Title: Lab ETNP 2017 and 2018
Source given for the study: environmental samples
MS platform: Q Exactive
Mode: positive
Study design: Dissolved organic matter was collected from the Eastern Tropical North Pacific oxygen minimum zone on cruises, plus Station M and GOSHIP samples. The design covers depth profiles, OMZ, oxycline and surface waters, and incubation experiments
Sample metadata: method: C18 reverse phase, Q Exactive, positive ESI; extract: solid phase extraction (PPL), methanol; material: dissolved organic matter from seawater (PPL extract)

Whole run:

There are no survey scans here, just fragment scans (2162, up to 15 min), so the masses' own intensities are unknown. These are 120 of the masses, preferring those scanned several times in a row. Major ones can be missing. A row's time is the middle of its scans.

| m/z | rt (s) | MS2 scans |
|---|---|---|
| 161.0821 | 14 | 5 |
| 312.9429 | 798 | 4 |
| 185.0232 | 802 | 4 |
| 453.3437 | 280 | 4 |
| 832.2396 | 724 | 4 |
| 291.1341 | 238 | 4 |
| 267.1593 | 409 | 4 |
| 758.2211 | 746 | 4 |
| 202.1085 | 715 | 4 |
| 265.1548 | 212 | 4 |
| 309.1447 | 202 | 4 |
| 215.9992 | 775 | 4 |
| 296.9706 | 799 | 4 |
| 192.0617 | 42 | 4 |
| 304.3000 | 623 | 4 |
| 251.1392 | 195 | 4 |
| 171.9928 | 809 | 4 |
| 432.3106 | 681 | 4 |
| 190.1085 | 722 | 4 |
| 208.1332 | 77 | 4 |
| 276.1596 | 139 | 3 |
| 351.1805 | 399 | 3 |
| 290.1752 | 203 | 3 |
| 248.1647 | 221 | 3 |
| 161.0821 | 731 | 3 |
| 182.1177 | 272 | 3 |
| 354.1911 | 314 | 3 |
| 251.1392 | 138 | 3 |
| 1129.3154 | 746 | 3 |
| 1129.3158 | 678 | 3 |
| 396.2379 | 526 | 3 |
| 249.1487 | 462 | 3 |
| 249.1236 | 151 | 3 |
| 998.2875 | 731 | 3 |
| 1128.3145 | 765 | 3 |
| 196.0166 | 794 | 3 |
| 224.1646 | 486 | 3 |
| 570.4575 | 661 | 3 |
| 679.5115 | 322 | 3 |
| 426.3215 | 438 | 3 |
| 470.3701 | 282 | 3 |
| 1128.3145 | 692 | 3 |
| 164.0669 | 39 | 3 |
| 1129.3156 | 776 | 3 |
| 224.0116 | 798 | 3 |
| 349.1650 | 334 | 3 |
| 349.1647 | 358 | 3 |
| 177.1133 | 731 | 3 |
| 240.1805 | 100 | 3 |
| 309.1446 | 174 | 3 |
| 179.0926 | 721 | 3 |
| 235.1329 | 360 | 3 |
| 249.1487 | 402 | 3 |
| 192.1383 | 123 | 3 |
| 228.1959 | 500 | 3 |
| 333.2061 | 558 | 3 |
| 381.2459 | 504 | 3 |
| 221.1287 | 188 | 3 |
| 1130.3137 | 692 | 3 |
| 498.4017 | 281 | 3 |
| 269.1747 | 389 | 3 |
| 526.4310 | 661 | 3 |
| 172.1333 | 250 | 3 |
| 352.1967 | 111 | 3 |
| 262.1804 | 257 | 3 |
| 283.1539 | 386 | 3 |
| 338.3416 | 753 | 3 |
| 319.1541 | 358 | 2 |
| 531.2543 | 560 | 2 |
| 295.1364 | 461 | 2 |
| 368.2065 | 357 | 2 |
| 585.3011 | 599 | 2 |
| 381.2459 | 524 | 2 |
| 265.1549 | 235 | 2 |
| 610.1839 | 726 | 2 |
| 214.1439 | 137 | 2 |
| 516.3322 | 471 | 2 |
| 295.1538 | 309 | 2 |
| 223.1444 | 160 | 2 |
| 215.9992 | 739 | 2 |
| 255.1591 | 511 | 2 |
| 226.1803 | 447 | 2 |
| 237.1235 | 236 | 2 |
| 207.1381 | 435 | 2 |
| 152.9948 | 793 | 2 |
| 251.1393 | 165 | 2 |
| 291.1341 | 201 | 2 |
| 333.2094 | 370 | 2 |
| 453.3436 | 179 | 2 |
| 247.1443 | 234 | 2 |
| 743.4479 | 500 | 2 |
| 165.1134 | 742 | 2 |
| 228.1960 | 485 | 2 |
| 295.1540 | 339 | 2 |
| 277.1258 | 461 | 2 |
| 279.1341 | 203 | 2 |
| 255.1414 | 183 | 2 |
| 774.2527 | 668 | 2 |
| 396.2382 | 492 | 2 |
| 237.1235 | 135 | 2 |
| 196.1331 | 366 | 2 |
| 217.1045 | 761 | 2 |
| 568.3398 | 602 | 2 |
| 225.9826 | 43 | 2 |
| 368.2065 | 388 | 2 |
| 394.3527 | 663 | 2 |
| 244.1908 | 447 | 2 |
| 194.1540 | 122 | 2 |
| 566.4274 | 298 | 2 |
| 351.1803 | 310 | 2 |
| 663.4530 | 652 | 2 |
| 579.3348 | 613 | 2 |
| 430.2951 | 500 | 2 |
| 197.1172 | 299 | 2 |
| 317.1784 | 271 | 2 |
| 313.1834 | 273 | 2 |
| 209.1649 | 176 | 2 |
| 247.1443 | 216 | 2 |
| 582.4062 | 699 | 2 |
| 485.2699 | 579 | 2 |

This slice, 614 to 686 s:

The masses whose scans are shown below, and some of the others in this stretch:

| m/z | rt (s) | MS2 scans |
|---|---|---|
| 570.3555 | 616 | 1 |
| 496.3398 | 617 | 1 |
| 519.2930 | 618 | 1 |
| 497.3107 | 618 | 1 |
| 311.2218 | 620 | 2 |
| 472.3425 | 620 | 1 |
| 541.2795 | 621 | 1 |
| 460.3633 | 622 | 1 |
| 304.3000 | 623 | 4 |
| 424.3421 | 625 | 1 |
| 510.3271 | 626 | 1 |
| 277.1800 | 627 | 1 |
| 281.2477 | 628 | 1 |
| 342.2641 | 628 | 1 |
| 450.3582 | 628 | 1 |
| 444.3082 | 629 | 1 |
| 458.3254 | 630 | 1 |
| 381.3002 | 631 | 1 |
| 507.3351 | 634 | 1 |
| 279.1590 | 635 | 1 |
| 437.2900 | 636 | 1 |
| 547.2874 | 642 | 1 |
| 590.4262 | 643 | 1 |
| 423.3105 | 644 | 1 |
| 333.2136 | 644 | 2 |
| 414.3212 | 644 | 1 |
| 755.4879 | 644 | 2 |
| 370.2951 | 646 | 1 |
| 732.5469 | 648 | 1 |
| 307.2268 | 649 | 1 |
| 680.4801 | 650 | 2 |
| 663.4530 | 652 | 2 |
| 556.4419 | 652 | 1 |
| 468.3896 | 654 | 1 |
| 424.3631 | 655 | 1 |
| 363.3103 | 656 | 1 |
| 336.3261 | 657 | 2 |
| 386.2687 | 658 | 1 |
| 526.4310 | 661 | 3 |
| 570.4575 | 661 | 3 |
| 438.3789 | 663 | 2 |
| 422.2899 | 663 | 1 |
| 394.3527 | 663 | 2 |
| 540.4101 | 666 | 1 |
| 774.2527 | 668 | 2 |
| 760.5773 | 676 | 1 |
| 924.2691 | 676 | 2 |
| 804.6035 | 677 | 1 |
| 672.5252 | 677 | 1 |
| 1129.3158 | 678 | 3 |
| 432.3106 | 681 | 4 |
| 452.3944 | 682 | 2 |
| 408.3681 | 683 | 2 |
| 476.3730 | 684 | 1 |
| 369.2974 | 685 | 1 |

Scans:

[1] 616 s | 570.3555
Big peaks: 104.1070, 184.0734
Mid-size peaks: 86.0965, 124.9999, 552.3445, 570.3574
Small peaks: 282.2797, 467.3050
Fragments are those of a lysophosphatidylcholine. Mass fits LPC 22:5, C30H52NO7P, as [M+H]+.
Peak assignments: 86.0965 = C5H12N+; 104.1070 = C5H14NO+; 124.9999 = C2H6O4P+; 184.0734 = C5H15NO4P+; 552.3445 = C30H51NO6P+ (loss of H2O); 570.3574 = C30H53NO7P+ precursor

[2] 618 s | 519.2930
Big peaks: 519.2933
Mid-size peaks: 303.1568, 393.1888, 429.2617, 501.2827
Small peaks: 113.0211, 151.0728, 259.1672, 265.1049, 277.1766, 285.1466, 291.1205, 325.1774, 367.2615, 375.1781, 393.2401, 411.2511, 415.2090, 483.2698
Likely formula C27H44O8 ([M+Na]+, ion C27H44NaO8+). (p = 0.98).
Peak assignments: 151.0728 = C7H12NaO2+; 259.1672 = C15H24NaO2+; 265.1049 = C12H18NaO5+; 277.1766 = C15H26NaO3+; 285.1466 = C16H22NaO3+; 291.1205 = C14H20NaO5+; 303.1568 = C16H24NaO4+; 325.1774 = C19H26NaO3+; 367.2615 = C23H36NaO2+; 375.1781 = C19H28NaO6+; 393.1888 = C19H30NaO7+; 411.2511 = C24H36NaO4+; 415.2090 = C22H32NaO6+; 429.2617 = C24H38NaO5+ (loss of C3H6O3); 501.2827 = C27H42NaO7+ (loss of H2O); 519.2933 = C27H44NaO8+ precursor

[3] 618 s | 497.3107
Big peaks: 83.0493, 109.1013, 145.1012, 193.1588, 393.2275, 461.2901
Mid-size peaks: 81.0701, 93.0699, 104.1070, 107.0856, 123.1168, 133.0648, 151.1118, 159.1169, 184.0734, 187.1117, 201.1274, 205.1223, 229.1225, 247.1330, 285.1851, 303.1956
Elutes with scan 2, and together they fit one molecule, C27H44O8, as [M+Na]+ there and [M+H]+ here. That would make the ion C27H45O8+.
Peak assignments: 81.0701 = C6H9+; 83.0493 = C5H7O+; 93.0699 = C7H9+; 107.0856 = C8H11+; 109.1013 = C8H13+; 123.1168 = C9H15+; 133.0648 = C9H9O+; 145.1012 = C11H13+; 151.1118 = C10H15O+; 159.1169 = C12H15+; 187.1117 = C13H15O+; 193.1588 = C13H21O+; 201.1274 = C14H17O+; 205.1223 = C13H17O2+; 229.1225 = C15H17O2+; 247.1330 = C15H19O3+; 303.1956 = C19H27O3+; 393.2275 = C22H33O6+; 461.2901 = C27H41O6+ (loss of 2 H2O)

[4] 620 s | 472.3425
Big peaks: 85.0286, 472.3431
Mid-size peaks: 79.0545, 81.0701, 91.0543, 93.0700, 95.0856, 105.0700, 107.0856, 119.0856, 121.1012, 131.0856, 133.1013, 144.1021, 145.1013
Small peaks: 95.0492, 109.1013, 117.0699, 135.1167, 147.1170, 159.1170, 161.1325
[M]+ of C29H46NO4. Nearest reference: CAR 22:6; the fit is partial. (acylcarnitine).
Peak assignments: 79.0545 = C6H7+; 81.0701 = C6H9+; 85.0286 = C4H5O2+; 91.0543 = C7H7+; 93.0700 = C7H9+; 95.0856 = C7H11+; 107.0856 = C8H11+; 117.0699 = C9H9+; 131.0856 = C10H11+; 144.1021 = C7H14NO2+; 472.3431 = C29H46NO4+ precursor

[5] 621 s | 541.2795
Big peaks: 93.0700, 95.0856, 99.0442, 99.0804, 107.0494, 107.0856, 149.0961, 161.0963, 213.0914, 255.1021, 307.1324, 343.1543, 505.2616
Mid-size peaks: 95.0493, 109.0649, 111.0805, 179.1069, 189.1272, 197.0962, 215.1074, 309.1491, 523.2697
Composition C31H41O8+; not identified further. (p = 0.99).
Peak assignments: 93.0700 = C7H9+; 95.0493 = C6H7O+; 95.0856 = C7H11+; 99.0442 = C5H7O2+; 99.0804 = C6H11O+; 107.0494 = C7H7O+; 107.0856 = C8H11+; 109.0649 = C7H9O+; 111.0805 = C7H11O+; 149.0961 = C10H13O+; 161.0963 = C11H13O+; 179.1069 = C11H15O2+; 189.1272 = C13H17O+; 197.0962 = C14H13O+; 213.0914 = C14H13O2+; 215.1074 = C14H15O2+; 255.1021 = C16H15O3+; 307.1324 = C20H19O3+; 309.1491 = C20H21O3+; 343.1543 = C20H23O5+; 523.2697 = C31H39O7+ (loss of H2O)

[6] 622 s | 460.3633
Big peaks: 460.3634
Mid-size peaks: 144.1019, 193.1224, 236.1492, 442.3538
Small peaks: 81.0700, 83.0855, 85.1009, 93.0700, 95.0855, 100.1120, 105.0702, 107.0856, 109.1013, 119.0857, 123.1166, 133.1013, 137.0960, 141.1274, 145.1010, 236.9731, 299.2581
Lipid: LDGTS 15:0 (C25H49NO6, [M+H]+). The spectrum gives chain length, not branching or attachment site.
Peak assignments: 81.0700 = C6H9+; 83.0855 = C6H11+; 85.1009 = C6H13+; 93.0700 = C7H9+; 95.0855 = C7H11+; 100.1120 = C6H14N+; 105.0702 = C8H9+; 107.0856 = C8H11+; 109.1013 = C8H13+; 119.0857 = C9H11+; 123.1166 = C9H15+; 133.1013 = C10H13+; 137.0960 = C9H13O+; 141.1274 = C9H17O+; 144.1019 = C7H14NO2+; 145.1010 = C11H13+; 193.1224 = C12H17O2+; 236.1492 = C10H22NO5+; 299.2581 = C18H35O3+; 442.3538 = C25H48NO5+ (loss of H2O); 460.3634 = C25H50NO6+ precursor

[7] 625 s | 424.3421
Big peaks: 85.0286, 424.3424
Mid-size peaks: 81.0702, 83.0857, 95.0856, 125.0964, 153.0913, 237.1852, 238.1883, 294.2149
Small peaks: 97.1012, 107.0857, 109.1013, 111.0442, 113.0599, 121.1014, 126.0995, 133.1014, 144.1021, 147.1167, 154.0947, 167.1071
Composition C25H46NO4+; not identified further. (p = 0.99). Likely class: Fatty Acyls.
Peak assignments: 81.0702 = C6H9+; 83.0857 = C6H11+; 85.0286 = C4H5O2+; 95.0856 = C7H11+; 125.0964 = C8H13O+; 153.0913 = C9H13O2+; 237.1852 = C15H25O2+; 424.3424 = C25H46NO4+ precursor

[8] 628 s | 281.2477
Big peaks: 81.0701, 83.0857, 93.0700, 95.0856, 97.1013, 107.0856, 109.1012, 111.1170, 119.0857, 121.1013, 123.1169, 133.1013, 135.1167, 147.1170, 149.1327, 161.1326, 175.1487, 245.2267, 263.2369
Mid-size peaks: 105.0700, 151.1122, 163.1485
Likely formula C18H32O2 ([M+H]+, ion C18H33O2+). (p = 0.82). Likely class: Fatty Acyls.
Peak assignments: 81.0701 = C6H9+; 83.0857 = C6H11+; 93.0700 = C7H9+; 95.0856 = C7H11+; 97.1013 = C7H13+; 105.0700 = C8H9+; 107.0856 = C8H11+; 109.1012 = C8H13+; 111.1170 = C8H15+; 119.0857 = C9H11+; 121.1013 = C9H13+; 123.1169 = C9H15+; 133.1013 = C10H13+; 135.1167 = C10H15+; 147.1170 = C11H15+; 149.1327 = C11H17+; 151.1122 = C10H15O+; 163.1485 = C12H19+; 245.2267 = C18H29+ (loss of 2 H2O); 263.2369 = C18H31O+ (loss of H2O)

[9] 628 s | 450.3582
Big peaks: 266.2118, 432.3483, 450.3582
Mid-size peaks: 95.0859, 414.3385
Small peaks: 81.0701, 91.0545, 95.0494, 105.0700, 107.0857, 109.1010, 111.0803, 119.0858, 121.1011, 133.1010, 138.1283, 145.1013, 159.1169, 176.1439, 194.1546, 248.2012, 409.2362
Best ion formula, uncertain: C27H48NO4+. This ion alone may not settle the call. (p = 0.64).
Peak assignments: 81.0701 = C6H9+; 91.0545 = C7H7+; 95.0494 = C6H7O+; 95.0859 = C7H11+; 105.0700 = C8H9+; 107.0857 = C8H11+; 109.1010 = C8H13+; 111.0803 = C7H11O+; 119.0858 = C9H11+; 121.1011 = C9H13+; 133.1010 = C10H13+; 138.1283 = C9H16N+; 145.1013 = C11H13+; 159.1169 = C12H15+; 176.1439 = C12H18N+; 194.1546 = C12H20NO+; 248.2012 = C16H26NO+; 266.2118 = C16H28NO2+; 432.3483 = C27H46NO3+ (loss of H2O); 450.3582 = C27H48NO4+ precursor

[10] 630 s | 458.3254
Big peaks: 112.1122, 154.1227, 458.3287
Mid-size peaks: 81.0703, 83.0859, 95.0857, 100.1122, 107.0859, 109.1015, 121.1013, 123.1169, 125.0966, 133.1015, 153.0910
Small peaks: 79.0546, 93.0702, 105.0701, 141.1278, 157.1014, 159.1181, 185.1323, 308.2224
Composition C28H44NO4+; not identified further. (p = 0.99).
Peak assignments: 79.0546 = C6H7+; 81.0703 = C6H9+; 83.0859 = C6H11+; 93.0702 = C7H9+; 95.0857 = C7H11+; 100.1122 = C6H14N+; 105.0701 = C8H9+; 107.0859 = C8H11+; 109.1015 = C8H13+; 112.1122 = C7H14N+; 121.1013 = C9H13+; 123.1169 = C9H15+; 125.0966 = C8H13O+; 133.1015 = C10H13+; 141.1278 = C9H17O+; 153.0910 = C9H13O2+; 154.1227 = C9H16NO+; 157.1014 = C12H13+; 185.1323 = C14H17+; 308.2224 = C18H30NO3+; 458.3287 = C28H44NO4+ precursor

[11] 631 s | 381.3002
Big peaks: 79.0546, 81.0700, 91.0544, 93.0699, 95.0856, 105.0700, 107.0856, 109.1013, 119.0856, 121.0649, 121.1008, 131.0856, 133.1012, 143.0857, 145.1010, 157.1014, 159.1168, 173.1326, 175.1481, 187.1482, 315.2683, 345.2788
Best ion formula, uncertain: C23H41O4+. (p = 0.84).
Peak assignments: 79.0546 = C6H7+; 81.0700 = C6H9+; 91.0544 = C7H7+; 93.0699 = C7H9+; 95.0856 = C7H11+; 105.0700 = C8H9+; 107.0856 = C8H11+; 109.1013 = C8H13+; 119.0856 = C9H11+; 121.0649 = C8H9O+; 121.1008 = C9H13+; 131.0856 = C10H11+; 133.1012 = C10H13+; 143.0857 = C11H11+; 145.1010 = C11H13+; 157.1014 = C12H13+; 159.1168 = C12H15+; 173.1326 = C13H17+; 175.1481 = C13H19+; 187.1482 = C14H19+; 315.2683 = C22H35O+; 345.2788 = C23H37O2+ (loss of 2 H2O)

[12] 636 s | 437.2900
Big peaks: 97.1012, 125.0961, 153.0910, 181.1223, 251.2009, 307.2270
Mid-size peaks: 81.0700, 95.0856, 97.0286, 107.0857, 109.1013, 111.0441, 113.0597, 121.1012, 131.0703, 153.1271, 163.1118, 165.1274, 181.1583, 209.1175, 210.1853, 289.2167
Composition C25H41O6+; not identified further. (p = 0.97).
Peak assignments: 81.0700 = C6H9+; 95.0856 = C7H11+; 97.0286 = C5H5O2+; 97.1012 = C7H13+; 107.0857 = C8H11+; 109.1013 = C8H13+; 111.0441 = C6H7O2+; 113.0597 = C6H9O2+; 121.1012 = C9H13+; 125.0961 = C8H13O+; 131.0703 = C6H11O3+; 153.0910 = C9H13O2+; 153.1271 = C10H17O+; 163.1118 = C11H15O+; 165.1274 = C11H17O+; 181.1223 = C11H17O2+; 181.1583 = C12H21O+; 209.1175 = C12H17O3+; 251.2009 = C16H27O2+; 289.2167 = C19H29O2+; 307.2270 = C19H31O3+

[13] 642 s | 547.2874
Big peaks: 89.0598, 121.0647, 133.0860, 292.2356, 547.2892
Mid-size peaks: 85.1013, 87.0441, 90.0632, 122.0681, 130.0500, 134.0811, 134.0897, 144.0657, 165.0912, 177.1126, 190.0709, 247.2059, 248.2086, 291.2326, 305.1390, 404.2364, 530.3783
Composition C28H44NaO9+; not identified further. This ion alone may not settle the call. (p = 0.92).
Peak assignments: 85.1013 = C6H13+; 87.0441 = C4H7O2+; 89.0598 = C4H9O2+; 121.0647 = C8H9O+; 133.0860 = C6H13O3+; 165.0912 = C10H13O2+; 177.1126 = C8H17O4+; 247.2059 = C17H27O+; 291.2326 = C19H31O2+; 305.1390 = C17H21O5+; 547.2892 = C28H44NaO9+ precursor

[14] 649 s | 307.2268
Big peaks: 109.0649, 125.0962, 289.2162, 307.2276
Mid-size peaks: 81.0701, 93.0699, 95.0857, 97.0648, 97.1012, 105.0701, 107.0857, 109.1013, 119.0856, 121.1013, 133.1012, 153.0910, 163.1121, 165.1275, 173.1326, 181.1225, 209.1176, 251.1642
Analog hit: FA 18:3;O2 | [M+H-H2O]+ | delta +14.0157 | +CH2. Ion formula C19H31O3+. The link is tentative.
Peak assignments: 81.0701 = C6H9+; 93.0699 = C7H9+; 95.0857 = C7H11+; 97.0648 = C6H9O+; 97.1012 = C7H13+; 105.0701 = C8H9+; 107.0857 = C8H11+; 109.0649 = C7H9O+; 109.1013 = C8H13+; 119.0856 = C9H11+; 121.1013 = C9H13+; 125.0962 = C8H13O+; 133.1012 = C10H13+; 163.1121 = C11H15O+; 165.1275 = C11H17O+; 173.1326 = C13H17+; 289.2162 = C19H29O2+ (loss of H2O); 307.2276 = C19H31O3+ precursor

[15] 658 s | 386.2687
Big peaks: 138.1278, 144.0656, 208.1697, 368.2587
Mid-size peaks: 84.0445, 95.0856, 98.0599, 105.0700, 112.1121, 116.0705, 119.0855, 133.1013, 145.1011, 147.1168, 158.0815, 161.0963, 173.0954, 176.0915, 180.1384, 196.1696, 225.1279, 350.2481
Composition C24H36NO3+; not identified further. (p = 1.00).
Peak assignments: 84.0445 = C4H6NO+; 95.0856 = C7H11+; 98.0599 = C5H8NO+; 105.0700 = C8H9+; 112.1121 = C7H14N+; 116.0705 = C5H10NO2+; 119.0855 = C9H11+; 133.1013 = C10H13+; 138.1278 = C9H16N+; 144.0656 = C6H10NO3+; 145.1011 = C11H13+; 147.1168 = C11H15+; 158.0815 = C7H12NO3+; 161.0963 = C11H13O+; 173.0954 = C12H13O+; 180.1384 = C11H18NO+; 196.1696 = C12H22NO+; 208.1697 = C13H22NO+; 225.1279 = C16H17O+; 350.2481 = C24H32NO+ (loss of 2 H2O); 368.2587 = C24H34NO2+ (loss of H2O)

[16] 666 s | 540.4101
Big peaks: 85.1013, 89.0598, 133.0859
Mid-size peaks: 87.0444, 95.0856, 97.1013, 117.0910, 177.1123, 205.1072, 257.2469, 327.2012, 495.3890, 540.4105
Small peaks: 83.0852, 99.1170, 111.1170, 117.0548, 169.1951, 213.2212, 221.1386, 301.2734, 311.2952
Likely formula C27H54O9 ([M+NH4]+, ion C27H58NO9+). (p = 0.95). Likely class: Carboxylic acids and derivatives.
Peak assignments: 85.1013 = C6H13+; 87.0444 = C4H7O2+; 89.0598 = C4H9O2+; 95.0856 = C7H11+; 97.1013 = C7H13+; 99.1170 = C7H15+; 111.1170 = C8H15+; 117.0910 = C6H13O2+; 133.0859 = C6H13O3+; 177.1123 = C8H17O4+; 205.1072 = C9H17O5+; 257.2469 = C16H33O2+; 327.2012 = C14H31O8+; 495.3890 = C26H55O8+ (loss of CH3NO); 540.4105 = C27H58NO9+ precursor

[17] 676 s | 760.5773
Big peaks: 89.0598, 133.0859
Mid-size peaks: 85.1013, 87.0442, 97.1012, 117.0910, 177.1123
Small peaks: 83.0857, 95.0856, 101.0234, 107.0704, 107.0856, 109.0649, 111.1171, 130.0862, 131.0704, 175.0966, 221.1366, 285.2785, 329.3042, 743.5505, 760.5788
Likely formula C38H78O13 ([M+NH4]+, ion C38H82NO13+). (p = 0.97). Likely class: Organooxygen compounds.
Peak assignments: 83.0857 = C6H11+; 85.1013 = C6H13+; 87.0442 = C4H7O2+; 89.0598 = C4H9O2+; 97.1012 = C7H13+; 117.0910 = C6H13O2+; 133.0859 = C6H13O3+; 177.1123 = C8H17O4+; 285.2785 = C18H37O2+; 760.5788 = C38H82NO13+ precursor
Candidates for C38H78O13 [M+NH4]+, with the chance of each: CCCCCCCCCCCCCCOCCOCCOCCOCCOCCOCCOCCOCCOCCOCCOCCOCCO (0.48); other (0.52)

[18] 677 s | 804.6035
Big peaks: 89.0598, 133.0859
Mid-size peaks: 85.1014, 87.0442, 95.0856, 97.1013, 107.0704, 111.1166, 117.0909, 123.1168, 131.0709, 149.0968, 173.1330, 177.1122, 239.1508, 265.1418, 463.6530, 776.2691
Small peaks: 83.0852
Likely formula C40H82O14 ([M+NH4]+, ion C40H86NO14+). (p = 0.91). Likely class: Organooxygen compounds.
Peak assignments: 83.0852 = C6H11+; 85.1014 = C6H13+; 87.0442 = C4H7O2+; 89.0598 = C4H9O2+; 95.0856 = C7H11+; 97.1013 = C7H13+; 107.0704 = C4H11O3+; 111.1166 = C8H15+; 117.0909 = C6H13O2+; 123.1168 = C9H15+; 131.0709 = C6H11O3+; 133.0859 = C6H13O3+; 149.0968 = C10H13O+; 173.1330 = C13H17+; 177.1122 = C8H17O4+
Candidates for C40H82O14 [M+NH4]+, with the chance of each: CCCCCCCCCCCCCCOCCOCCOCCOCCOCCOCCOCCOCCOCCOCCOCCOCCOCCO (0.49); other (0.51)

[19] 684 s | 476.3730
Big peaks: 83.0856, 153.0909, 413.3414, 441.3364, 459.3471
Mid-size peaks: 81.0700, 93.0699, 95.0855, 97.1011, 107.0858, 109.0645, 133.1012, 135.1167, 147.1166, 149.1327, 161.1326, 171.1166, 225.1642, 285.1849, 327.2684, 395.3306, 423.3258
Composition C29H50NO4+; not identified further. (p = 1.00).
Peak assignments: 81.0700 = C6H9+; 83.0856 = C6H11+; 93.0699 = C7H9+; 95.0855 = C7H11+; 97.1011 = C7H13+; 107.0858 = C8H11+; 109.0645 = C7H9O+; 133.1012 = C10H13+; 135.1167 = C10H15+; 147.1166 = C11H15+; 149.1327 = C11H17+; 153.0909 = C9H13O2+; 161.1326 = C12H17+; 171.1166 = C13H15+; 225.1642 = C17H21+; 327.2684 = C23H35O+; 395.3306 = C28H43O+; 413.3414 = C28H45O2+ (loss of CH5NO2); 423.3258 = C29H43O2+ (loss of 2 H2O + NH3); 441.3364 = C29H45O3+ (loss of H2O + NH3); 459.3471 = C29H47O4+ (loss of NH3)

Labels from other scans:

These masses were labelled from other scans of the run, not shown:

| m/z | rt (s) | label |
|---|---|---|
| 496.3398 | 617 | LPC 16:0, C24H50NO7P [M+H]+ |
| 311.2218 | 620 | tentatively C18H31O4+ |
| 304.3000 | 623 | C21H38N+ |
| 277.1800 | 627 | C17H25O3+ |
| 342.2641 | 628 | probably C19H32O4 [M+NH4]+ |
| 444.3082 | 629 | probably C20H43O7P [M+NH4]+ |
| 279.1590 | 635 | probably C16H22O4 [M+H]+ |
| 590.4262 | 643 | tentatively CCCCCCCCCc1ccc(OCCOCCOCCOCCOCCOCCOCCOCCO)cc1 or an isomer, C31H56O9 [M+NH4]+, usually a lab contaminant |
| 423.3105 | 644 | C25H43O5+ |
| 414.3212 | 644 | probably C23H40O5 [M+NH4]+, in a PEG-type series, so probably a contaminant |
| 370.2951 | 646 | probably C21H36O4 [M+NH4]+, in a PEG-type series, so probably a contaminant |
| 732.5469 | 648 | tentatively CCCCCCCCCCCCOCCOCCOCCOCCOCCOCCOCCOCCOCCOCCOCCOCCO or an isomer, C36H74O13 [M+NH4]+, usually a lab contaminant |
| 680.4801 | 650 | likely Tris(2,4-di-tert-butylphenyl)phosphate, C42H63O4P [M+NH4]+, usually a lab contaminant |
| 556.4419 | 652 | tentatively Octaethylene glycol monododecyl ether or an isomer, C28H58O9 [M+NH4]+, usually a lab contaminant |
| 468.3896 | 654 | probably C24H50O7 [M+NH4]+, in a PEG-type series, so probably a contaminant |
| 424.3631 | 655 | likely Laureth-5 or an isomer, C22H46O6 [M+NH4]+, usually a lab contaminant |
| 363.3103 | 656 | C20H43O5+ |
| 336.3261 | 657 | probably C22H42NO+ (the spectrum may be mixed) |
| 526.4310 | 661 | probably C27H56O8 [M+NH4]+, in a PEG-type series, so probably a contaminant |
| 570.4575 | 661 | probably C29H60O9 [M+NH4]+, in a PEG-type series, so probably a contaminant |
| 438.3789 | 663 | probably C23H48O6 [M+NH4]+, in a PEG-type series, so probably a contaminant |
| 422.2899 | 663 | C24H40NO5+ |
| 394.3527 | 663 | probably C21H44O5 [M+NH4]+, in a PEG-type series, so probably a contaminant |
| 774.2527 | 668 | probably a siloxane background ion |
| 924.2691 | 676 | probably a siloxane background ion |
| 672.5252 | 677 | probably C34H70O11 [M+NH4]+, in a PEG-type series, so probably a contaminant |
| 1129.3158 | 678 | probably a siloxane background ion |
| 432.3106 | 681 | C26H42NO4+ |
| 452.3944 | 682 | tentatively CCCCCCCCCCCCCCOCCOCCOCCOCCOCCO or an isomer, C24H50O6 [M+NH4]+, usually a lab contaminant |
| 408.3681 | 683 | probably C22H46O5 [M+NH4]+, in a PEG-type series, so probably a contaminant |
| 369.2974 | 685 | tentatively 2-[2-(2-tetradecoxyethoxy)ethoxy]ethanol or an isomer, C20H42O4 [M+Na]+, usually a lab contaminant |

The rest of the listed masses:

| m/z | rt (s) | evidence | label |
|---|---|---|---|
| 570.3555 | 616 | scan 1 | LPC 22:5, C30H52NO7P [M+H]+ |
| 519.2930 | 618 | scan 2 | probably C27H44O8 [M+Na]+ |
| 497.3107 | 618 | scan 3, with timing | probably [M+H]+ of the molecule that gives 519.2930 (C27H44O8) |
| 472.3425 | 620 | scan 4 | tentatively CAR 22:6 or an isomer, C29H46NO4 [M]+ |
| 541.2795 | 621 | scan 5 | C31H41O8+ |
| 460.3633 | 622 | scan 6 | LDGTS 15:0, C25H49NO6 [M+H]+ |
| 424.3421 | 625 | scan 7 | C25H46NO4+ |
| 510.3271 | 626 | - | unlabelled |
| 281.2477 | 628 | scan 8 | probably C18H32O2 [M+H]+ |
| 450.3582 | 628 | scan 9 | tentatively C27H48NO4+ |
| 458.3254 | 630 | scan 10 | C28H44NO4+ |
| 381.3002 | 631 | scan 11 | tentatively C23H41O4+ |
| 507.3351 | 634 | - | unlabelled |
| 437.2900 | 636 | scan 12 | C25H41O6+ |
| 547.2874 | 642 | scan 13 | probably C28H44NaO9+ |
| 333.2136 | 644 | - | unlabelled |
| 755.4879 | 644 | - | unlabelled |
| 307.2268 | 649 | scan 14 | C19H31O3+ |
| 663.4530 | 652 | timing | probably [M+H]+ of the molecule that gives 680.4801 (likely Tris(2,4-di-tert-butylphenyl)phosphate), usually a lab contaminant |
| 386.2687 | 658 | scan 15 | C24H36NO3+ |
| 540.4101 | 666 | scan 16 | probably C27H54O9 [M+NH4]+ |
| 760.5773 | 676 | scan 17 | probably C38H78O13 [M+NH4]+, in a PEG-type series, so probably a contaminant |
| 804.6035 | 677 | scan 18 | probably C40H82O14 [M+NH4]+, in a PEG-type series, so probably a contaminant |
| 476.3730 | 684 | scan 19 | C29H50NO4+ |

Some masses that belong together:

- At 618 s, 2 masses probably come from one molecule, C27H44O8: 519.2930 [M+Na]+ and 497.3107 [M+H]+.
- At 650 s, 2 masses probably come from one molecule, likely Tris(2,4-di-tert-butylphenyl)phosphate (C42H63O4P), usually a lab contaminant: 680.4801 [M+NH4]+ and 663.4530 [M+H]+.